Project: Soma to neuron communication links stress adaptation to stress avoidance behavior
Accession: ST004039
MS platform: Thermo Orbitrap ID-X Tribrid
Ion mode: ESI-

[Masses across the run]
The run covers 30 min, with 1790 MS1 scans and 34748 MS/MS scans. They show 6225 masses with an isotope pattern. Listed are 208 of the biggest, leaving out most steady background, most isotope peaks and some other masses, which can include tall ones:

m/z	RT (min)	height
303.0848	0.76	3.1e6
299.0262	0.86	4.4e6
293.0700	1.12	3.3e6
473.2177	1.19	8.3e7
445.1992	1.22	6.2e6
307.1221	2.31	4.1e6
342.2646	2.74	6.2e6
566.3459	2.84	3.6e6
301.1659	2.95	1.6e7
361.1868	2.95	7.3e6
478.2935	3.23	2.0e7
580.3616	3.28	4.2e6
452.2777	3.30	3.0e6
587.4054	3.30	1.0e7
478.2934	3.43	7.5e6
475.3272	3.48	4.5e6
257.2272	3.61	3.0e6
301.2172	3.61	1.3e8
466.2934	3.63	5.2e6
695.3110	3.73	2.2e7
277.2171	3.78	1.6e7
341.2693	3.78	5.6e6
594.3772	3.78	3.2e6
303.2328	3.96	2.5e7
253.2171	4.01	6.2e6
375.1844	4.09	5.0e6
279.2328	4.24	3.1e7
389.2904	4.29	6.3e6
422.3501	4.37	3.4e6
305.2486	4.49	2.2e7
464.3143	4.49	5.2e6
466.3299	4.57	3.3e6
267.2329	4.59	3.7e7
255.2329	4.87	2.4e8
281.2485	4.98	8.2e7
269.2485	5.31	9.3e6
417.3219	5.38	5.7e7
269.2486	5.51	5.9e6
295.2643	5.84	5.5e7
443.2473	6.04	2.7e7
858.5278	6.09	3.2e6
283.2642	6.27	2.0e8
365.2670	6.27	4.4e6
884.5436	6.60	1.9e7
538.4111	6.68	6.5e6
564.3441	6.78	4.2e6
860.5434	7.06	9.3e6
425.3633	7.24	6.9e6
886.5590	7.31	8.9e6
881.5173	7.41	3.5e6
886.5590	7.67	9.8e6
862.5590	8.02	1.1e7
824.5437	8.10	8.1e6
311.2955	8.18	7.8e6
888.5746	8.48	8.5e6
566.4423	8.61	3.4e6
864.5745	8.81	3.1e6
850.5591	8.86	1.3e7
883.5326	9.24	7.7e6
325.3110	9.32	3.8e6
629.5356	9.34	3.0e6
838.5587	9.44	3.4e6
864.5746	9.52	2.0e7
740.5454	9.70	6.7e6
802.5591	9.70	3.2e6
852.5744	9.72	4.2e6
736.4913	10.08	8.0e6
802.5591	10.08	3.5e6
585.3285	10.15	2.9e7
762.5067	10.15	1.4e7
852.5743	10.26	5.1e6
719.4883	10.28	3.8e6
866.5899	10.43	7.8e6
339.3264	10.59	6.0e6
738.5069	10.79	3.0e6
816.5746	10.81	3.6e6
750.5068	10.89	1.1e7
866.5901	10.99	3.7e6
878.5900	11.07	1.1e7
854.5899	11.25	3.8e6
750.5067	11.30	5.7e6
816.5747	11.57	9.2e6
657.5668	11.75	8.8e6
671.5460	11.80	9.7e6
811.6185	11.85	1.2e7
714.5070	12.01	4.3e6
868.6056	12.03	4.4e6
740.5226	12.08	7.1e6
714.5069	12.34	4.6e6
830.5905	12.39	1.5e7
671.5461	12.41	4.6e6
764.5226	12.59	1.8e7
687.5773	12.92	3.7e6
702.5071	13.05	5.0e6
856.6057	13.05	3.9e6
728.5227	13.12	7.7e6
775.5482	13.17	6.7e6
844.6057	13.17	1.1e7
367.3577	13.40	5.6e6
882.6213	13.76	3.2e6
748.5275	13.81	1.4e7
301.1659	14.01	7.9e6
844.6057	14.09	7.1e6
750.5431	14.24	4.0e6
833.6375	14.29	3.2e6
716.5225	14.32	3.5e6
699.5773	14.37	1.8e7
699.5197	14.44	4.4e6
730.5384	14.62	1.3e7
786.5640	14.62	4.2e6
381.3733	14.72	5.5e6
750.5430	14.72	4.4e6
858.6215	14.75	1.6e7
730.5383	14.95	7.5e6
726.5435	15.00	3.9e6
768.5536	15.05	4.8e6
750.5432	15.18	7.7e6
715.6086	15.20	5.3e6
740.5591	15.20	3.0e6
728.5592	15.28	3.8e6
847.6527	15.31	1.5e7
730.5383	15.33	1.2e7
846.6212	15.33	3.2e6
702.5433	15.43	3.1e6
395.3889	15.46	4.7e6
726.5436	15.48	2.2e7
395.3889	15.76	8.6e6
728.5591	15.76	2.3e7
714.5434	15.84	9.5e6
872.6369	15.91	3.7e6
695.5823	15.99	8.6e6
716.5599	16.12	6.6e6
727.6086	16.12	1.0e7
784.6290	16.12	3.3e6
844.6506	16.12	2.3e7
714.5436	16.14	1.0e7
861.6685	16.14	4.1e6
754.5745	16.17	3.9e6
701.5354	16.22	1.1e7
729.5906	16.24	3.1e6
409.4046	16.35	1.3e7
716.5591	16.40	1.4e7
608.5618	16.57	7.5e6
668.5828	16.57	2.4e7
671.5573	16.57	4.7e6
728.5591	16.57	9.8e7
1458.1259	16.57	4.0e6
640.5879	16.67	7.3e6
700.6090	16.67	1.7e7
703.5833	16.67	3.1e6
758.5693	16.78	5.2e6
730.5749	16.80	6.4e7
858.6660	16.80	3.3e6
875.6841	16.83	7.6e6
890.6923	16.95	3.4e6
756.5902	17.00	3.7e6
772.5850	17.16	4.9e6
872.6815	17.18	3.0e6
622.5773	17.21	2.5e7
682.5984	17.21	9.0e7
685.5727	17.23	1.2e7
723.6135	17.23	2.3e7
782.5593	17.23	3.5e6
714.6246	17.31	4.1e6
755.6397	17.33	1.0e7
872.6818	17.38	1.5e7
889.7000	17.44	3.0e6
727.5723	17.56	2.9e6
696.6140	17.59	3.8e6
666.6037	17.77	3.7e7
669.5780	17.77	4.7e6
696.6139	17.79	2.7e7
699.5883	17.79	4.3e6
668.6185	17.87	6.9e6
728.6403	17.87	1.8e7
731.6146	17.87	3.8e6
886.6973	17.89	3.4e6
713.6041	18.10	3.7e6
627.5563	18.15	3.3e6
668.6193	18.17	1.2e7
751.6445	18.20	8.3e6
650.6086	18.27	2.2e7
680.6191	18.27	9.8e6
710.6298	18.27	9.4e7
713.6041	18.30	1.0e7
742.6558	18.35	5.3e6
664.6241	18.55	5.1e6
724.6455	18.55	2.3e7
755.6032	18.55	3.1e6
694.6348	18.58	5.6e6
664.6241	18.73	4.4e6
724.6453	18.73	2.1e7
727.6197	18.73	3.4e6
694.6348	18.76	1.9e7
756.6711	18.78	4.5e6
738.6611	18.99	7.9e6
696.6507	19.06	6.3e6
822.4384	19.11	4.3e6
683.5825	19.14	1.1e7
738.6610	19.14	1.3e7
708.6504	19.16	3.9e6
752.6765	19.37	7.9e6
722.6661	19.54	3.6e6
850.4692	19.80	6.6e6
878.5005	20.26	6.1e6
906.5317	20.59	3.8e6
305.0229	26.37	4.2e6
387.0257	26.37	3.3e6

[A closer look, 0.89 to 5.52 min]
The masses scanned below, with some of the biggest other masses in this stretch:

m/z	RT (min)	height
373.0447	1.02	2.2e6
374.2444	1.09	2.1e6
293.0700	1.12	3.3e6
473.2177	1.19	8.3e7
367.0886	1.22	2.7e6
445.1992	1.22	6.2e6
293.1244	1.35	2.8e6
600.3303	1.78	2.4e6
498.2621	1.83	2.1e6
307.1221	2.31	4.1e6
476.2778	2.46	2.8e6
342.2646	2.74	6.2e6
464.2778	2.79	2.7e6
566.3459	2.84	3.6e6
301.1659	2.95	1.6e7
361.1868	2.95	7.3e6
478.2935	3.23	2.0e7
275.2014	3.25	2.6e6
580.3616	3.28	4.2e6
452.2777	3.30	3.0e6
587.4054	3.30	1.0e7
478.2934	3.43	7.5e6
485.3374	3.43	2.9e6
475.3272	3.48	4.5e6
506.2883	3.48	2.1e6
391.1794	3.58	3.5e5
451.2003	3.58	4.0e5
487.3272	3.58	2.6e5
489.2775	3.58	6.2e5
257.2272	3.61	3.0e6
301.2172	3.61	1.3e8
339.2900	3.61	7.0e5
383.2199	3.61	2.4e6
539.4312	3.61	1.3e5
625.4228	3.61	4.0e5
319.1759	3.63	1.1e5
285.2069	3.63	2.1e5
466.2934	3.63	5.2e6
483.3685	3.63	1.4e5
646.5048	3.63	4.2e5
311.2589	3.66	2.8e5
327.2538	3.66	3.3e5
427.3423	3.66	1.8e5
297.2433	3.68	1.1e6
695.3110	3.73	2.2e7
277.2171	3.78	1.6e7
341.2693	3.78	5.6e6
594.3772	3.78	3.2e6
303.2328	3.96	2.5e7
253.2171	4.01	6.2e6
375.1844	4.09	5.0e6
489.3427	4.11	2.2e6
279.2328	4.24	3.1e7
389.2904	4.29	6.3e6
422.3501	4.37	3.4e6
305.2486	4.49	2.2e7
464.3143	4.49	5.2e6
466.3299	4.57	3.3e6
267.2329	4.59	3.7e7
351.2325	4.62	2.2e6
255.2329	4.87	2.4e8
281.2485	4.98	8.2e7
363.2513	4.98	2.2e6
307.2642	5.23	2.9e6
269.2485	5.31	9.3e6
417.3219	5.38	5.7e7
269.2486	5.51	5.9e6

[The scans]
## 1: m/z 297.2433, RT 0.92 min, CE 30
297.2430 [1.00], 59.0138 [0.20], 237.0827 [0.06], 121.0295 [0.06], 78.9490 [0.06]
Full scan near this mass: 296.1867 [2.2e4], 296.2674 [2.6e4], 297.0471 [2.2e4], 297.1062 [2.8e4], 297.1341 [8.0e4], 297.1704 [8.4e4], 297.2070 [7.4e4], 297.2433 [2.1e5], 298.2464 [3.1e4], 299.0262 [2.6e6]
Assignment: Ion formula C18H33O3-; adduct and structure open. (p = 0.95).
Peak assignments:
59.0138 C2H3O2-
297.2430 C18H33O3- precursor

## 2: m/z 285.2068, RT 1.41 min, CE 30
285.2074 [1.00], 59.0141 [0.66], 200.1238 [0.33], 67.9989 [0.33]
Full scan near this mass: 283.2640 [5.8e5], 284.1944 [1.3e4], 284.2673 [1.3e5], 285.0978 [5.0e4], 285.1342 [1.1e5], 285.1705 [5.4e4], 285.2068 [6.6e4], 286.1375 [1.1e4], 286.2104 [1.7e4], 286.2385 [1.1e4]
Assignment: Ion formula C16H29O4-; adduct and structure open. The spectrum may be mixed.

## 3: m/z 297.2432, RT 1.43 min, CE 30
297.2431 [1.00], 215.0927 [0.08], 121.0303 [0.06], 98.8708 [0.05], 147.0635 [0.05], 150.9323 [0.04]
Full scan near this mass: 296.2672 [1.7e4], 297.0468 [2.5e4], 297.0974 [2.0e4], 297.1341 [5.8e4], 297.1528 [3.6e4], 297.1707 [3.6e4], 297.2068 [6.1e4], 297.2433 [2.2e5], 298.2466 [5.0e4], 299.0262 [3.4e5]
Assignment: Ion formula C18H33O3-; adduct and structure open. This scan alone may not settle the call. The spectrum may be mixed.

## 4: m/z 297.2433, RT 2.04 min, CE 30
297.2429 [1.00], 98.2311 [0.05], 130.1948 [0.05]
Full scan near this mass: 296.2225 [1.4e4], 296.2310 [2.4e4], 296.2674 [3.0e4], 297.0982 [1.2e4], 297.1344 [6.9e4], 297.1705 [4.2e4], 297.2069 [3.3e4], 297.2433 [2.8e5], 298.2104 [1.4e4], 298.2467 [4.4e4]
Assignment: Ion formula C18H33O3-; adduct and structure open. This scan alone may not settle the call.

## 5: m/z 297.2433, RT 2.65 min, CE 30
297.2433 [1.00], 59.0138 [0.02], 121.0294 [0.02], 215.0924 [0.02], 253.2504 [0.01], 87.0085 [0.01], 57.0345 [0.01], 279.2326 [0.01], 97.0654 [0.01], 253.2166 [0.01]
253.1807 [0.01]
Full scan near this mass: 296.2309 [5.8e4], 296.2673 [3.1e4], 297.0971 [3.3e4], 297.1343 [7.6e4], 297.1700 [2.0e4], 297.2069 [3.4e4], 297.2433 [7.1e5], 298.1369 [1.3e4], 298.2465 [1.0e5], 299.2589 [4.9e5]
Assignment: C18H33O3-; most likely C18H34O3 as [M-H]-. No structure assigned. (p = 0.88).
Peak assignments:
57.0345 C3H5O-
59.0138 C2H3O2-
87.0085 C3H3O3-
97.0654 C6H9O-
253.1807 C15H25O3- (loss of C3H8)
253.2166 C16H29O2- (loss of C2H4O)
279.2326 C18H31O2- (loss of H2O)
297.2433 C18H33O3- precursor

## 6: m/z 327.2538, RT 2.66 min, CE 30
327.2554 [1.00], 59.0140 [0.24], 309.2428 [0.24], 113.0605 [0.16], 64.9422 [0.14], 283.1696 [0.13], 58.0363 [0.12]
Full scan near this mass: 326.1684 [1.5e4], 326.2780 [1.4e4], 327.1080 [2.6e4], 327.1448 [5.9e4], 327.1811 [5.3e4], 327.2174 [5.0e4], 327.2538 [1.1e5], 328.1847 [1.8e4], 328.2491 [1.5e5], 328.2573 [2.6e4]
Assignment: Ion formula C19H35O4-; adduct and structure open. (p = 0.99).
Peak assignments:
59.0140 C2H3O2-
113.0605 C6H9O2-
309.2428 C19H33O3- (loss of H2O)
327.2554 C19H35O4- precursor

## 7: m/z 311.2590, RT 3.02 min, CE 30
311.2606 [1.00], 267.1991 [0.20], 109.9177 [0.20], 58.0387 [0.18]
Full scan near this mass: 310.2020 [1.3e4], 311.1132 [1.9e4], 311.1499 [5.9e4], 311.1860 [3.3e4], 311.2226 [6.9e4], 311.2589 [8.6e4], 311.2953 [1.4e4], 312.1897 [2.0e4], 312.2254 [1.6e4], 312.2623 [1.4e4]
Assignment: Ion formula probably C19H35O3-. This scan alone may not settle the call. The spectrum may be mixed.

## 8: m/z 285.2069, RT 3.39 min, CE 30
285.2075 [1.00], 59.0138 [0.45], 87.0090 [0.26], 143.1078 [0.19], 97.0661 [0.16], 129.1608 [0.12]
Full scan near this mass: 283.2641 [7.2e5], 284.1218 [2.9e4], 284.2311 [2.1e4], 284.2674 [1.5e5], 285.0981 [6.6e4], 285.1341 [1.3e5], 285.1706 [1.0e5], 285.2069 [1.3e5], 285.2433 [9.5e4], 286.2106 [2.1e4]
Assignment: Ion formula C16H29O4-; adduct and structure open. (p = 0.99).
Peak assignments:
59.0138 C2H3O2-
87.0090 C3H3O3-
97.0661 C6H9O-
143.1078 C8H15O2-
285.2075 C16H29O4- precursor

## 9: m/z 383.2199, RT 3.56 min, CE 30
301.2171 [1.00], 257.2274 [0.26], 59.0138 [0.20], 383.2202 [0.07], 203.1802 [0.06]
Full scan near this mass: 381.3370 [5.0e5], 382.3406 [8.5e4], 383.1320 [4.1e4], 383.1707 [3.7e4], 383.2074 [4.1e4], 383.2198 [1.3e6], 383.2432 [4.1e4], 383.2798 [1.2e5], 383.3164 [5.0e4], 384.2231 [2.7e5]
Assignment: Ion formula probably C24H31O4-. (p = 0.71).
Peak assignments:
59.0138 C2H3O2-
203.1802 C15H23-
301.2171 C20H29O2- (loss of C4H2O2)
383.2202 C24H31O4- precursor

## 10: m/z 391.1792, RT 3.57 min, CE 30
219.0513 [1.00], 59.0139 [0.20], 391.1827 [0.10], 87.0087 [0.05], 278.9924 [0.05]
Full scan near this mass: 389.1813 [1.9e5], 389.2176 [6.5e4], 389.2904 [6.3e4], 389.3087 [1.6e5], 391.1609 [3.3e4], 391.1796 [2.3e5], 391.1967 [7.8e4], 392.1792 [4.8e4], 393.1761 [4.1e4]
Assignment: Ion formula probably C18H29O9-. The selected precursor is its M+2 isotope peak. (p = 0.53)

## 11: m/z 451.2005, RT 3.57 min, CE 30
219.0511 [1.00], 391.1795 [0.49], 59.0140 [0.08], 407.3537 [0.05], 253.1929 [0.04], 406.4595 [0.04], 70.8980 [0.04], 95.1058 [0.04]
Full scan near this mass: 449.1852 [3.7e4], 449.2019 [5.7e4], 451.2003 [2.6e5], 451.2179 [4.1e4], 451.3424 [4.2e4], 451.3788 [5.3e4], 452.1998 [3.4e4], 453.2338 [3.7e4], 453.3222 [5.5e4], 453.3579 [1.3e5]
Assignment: Precursor loses C2H4O2 to 391.1795.

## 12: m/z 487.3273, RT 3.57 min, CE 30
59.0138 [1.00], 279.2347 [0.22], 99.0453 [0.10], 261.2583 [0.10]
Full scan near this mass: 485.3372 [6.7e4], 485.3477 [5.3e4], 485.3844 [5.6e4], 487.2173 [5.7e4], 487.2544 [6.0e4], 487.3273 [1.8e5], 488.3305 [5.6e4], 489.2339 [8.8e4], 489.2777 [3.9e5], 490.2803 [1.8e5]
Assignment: Ion formula probably C26H47O8-. This scan alone may not settle the call. (p = 0.83).
Peak assignments:
59.0138 C2H3O2-
99.0453 C5H7O2-
261.2583 C19H33-

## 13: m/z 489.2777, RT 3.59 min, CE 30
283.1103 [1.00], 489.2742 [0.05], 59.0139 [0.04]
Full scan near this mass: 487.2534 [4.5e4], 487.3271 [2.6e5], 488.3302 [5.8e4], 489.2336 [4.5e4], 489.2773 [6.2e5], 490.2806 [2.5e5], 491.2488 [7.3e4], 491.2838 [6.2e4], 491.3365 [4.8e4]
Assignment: C28H42O5P-; most likely C28H43O5P as [M-H]-. No structure assigned. This scan alone may not settle the call. (p = 0.72).
Peak assignments:
59.0139 C2H3O2-
283.1103 C14H20O4P-
489.2742 C28H42O5P- precursor

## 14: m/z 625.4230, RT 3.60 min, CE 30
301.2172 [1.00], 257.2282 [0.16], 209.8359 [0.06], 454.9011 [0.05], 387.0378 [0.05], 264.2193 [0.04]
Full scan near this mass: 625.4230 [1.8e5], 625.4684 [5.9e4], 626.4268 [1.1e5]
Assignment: Ion formula C40H58NaO4-; adduct and structure open. Another ion of the same compound would help confirm this. (p = 0.96).
Peak assignments:
257.2282 C19H29-
301.2172 C20H29O2-

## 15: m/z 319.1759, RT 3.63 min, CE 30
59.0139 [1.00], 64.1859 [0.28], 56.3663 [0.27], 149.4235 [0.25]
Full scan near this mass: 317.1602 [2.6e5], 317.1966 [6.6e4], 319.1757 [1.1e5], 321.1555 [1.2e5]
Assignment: Ion formula C15H27O7-; adduct and structure open. This scan alone may not settle the call. (p = 0.96).
Peak assignments:
59.0139 C2H3O2-

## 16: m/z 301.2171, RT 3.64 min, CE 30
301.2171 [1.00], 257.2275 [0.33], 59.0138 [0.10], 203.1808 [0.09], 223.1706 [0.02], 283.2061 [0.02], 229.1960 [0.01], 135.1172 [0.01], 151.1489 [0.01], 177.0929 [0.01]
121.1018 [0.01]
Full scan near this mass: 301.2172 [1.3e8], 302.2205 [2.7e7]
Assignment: [M-H]- of FA 20:5, C20H30O2. (p = 0.92).
Peak assignments:
59.0138 C2H3O2-
203.1808 C15H23- (loss of C5H6O2)
223.1706 C14H23O2- (loss of C6H6)
229.1960 C17H25- (loss of C3H4O2)
257.2275 C19H29- (loss of CO2)
283.2061 C20H27O- (loss of H2O)
301.2171 C20H29O2- precursor

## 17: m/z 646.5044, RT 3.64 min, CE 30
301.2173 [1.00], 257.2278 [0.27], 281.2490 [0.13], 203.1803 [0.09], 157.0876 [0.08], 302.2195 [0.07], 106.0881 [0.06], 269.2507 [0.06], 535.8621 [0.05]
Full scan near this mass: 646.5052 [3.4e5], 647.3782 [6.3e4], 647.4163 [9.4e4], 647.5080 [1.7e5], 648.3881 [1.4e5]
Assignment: Precursor ion composition C39H68NO6-; no structure assigned.
Peak assignments:
106.0881 C4H12NO2-
157.0876 C8H13O3-
203.1803 C15H23-
257.2278 C19H29-
281.2490 C18H33O2-
301.2173 C20H29O2-

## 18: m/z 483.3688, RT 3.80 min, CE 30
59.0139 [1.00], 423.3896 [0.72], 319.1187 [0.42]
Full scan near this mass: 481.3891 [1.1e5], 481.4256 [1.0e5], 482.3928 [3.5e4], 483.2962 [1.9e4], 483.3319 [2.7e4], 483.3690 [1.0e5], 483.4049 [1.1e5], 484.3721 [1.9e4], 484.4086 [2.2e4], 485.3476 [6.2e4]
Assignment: Ion formula probably C28H51O6-. Another ion of the same compound would help confirm this. The spectrum may be mixed.

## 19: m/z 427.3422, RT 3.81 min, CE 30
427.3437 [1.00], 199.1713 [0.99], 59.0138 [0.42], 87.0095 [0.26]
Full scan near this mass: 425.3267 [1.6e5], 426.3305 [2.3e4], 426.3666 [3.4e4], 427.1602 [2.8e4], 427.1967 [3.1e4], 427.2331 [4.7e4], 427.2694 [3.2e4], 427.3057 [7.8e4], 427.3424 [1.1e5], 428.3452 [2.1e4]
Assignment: Ion formula C25H47O5-; adduct and structure open. The spectrum may be mixed.

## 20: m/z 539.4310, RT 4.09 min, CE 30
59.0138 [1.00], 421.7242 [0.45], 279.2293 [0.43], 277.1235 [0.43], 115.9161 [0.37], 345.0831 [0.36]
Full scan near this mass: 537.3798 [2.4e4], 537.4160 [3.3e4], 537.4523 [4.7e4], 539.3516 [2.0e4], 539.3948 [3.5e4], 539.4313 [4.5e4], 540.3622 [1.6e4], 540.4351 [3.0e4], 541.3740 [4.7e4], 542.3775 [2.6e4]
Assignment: Ion formula probably C32H59O6-. This scan alone may not settle the call. The spectrum may be mixed.

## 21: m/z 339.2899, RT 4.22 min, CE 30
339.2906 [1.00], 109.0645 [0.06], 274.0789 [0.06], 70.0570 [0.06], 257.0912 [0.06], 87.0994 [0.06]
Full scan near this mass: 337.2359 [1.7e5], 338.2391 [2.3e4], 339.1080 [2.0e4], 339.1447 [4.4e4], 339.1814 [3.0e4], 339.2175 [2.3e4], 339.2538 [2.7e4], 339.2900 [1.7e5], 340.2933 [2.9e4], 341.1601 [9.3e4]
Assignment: Ion formula probably C21H39O3-.

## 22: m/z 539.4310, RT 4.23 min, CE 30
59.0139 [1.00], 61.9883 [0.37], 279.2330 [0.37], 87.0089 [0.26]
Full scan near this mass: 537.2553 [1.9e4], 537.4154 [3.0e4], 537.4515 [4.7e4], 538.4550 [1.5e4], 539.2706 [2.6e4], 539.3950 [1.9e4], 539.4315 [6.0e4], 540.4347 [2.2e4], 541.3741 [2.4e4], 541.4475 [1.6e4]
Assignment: Ion formula probably C32H59O6-. This scan alone may not settle the call. (p = 0.75).
Peak assignments:
59.0139 C2H3O2-
87.0089 C3H3O3-
279.2330 C18H31O2-

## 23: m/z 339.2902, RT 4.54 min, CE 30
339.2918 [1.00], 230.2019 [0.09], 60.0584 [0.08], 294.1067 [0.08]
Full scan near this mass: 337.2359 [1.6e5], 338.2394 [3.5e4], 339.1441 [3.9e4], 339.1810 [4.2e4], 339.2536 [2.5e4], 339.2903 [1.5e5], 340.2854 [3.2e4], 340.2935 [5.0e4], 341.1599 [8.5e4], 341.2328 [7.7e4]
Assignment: Ion formula C21H39O3-; adduct and structure open. This scan alone may not settle the call.

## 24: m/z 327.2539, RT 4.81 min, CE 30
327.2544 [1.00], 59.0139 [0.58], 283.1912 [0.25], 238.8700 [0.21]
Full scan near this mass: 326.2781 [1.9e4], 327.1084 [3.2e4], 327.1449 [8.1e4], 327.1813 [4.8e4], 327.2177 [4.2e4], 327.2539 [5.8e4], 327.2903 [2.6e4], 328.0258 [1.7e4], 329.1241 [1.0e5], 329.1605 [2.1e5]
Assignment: Ion formula C19H35O4-; adduct and structure open. (p = 0.90).
Peak assignments:
59.0139 C2H3O2-
283.1912 C16H27O4- (loss of C3H8)
327.2544 C19H35O4- precursor

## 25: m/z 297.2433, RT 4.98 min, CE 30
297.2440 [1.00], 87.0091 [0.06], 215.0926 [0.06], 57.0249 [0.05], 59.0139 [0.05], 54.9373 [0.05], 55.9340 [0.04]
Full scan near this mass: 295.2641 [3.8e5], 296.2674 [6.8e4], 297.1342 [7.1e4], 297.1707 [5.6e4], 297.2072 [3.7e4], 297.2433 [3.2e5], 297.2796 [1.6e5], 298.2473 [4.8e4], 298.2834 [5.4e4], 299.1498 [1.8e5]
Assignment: Ion formula C18H33O3-; adduct and structure open. This scan alone may not settle the call. The spectrum may be mixed.

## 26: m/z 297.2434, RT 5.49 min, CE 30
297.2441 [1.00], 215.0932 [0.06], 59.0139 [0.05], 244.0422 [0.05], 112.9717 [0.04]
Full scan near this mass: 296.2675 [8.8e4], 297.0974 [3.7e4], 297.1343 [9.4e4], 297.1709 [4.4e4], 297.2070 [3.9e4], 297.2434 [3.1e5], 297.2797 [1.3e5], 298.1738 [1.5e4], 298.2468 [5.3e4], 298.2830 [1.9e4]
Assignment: Ion formula probably C18H33O3-. This scan alone may not settle the call. The spectrum may be mixed.

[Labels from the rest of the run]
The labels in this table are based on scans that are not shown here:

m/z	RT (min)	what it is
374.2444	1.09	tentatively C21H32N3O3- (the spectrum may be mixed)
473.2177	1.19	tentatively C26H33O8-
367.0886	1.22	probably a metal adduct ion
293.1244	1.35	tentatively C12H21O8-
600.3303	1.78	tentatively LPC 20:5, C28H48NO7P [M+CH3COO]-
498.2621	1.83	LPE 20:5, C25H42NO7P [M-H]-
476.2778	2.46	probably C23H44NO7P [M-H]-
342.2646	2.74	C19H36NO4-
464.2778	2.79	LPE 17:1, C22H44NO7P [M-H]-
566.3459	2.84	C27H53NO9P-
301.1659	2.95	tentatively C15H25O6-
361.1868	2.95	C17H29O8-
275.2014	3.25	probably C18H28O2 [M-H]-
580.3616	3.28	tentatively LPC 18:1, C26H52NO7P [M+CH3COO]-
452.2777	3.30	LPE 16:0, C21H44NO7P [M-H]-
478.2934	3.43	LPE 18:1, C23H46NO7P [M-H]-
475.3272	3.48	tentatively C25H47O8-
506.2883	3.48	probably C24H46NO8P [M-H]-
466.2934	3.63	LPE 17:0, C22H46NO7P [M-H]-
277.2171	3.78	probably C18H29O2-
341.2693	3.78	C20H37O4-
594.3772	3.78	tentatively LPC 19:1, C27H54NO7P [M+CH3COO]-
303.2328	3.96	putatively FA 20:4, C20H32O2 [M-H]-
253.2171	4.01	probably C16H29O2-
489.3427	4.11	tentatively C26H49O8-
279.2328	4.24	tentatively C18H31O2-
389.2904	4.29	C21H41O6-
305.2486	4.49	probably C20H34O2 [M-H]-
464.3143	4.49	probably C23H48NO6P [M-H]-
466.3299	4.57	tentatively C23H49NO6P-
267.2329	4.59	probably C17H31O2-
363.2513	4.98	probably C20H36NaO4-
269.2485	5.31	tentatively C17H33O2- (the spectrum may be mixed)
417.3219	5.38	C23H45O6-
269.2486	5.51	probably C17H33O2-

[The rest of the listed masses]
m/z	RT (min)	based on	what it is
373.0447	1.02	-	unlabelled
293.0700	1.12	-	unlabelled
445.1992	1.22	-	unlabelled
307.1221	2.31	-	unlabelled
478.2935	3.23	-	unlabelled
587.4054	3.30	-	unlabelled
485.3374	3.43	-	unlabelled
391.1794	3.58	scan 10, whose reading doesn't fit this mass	unlabelled
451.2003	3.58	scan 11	unlabelled
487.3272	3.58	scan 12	tentatively C26H47O8-
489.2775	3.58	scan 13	probably C28H43O5P [M-H]-
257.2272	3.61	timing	probably an in-source fragment of the molecule that gives 301.2172 (FA 20:5)
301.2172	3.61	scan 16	FA 20:5, C20H30O2 [M-H]-
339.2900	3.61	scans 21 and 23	tentatively C21H39O3-
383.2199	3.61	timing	probably [M-H+CH3COONa]- of the molecule that gives 301.2172 (FA 20:5)
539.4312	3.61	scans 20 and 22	tentatively C32H59O6- (the spectrum may be mixed)
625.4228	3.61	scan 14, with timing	probably [2M+Na-2H]- of the molecule that gives 301.2172 (FA 20:5)
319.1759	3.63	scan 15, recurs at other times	probably C15H27O7- (perhaps background, or a peak's tail)
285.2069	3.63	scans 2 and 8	probably C16H29O4- (the spectrum may be mixed)
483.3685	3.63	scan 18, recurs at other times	tentatively C28H51O6- (the spectrum may be mixed) (perhaps background, or a peak's tail)
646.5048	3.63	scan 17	C39H68NO6-
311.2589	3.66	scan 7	tentatively C19H35O3- (the spectrum may be mixed)
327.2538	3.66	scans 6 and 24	C19H35O4-
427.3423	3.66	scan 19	probably C25H47O5- (the spectrum may be mixed)
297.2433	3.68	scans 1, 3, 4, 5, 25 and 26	probably C18H34O3 [M-H]-
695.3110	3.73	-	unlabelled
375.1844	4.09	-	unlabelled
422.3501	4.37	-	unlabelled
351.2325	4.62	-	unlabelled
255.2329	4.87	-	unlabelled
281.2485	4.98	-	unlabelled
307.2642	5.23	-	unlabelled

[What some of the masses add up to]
- At 3.61 min, 4 masses probably come from one molecule, FA 20:5 (C20H30O2): 301.2172 [M-H]-, 383.2199 [M-H+CH3COONa]-, 625.4228 [2M+Na-2H]- and 257.2272 fragment.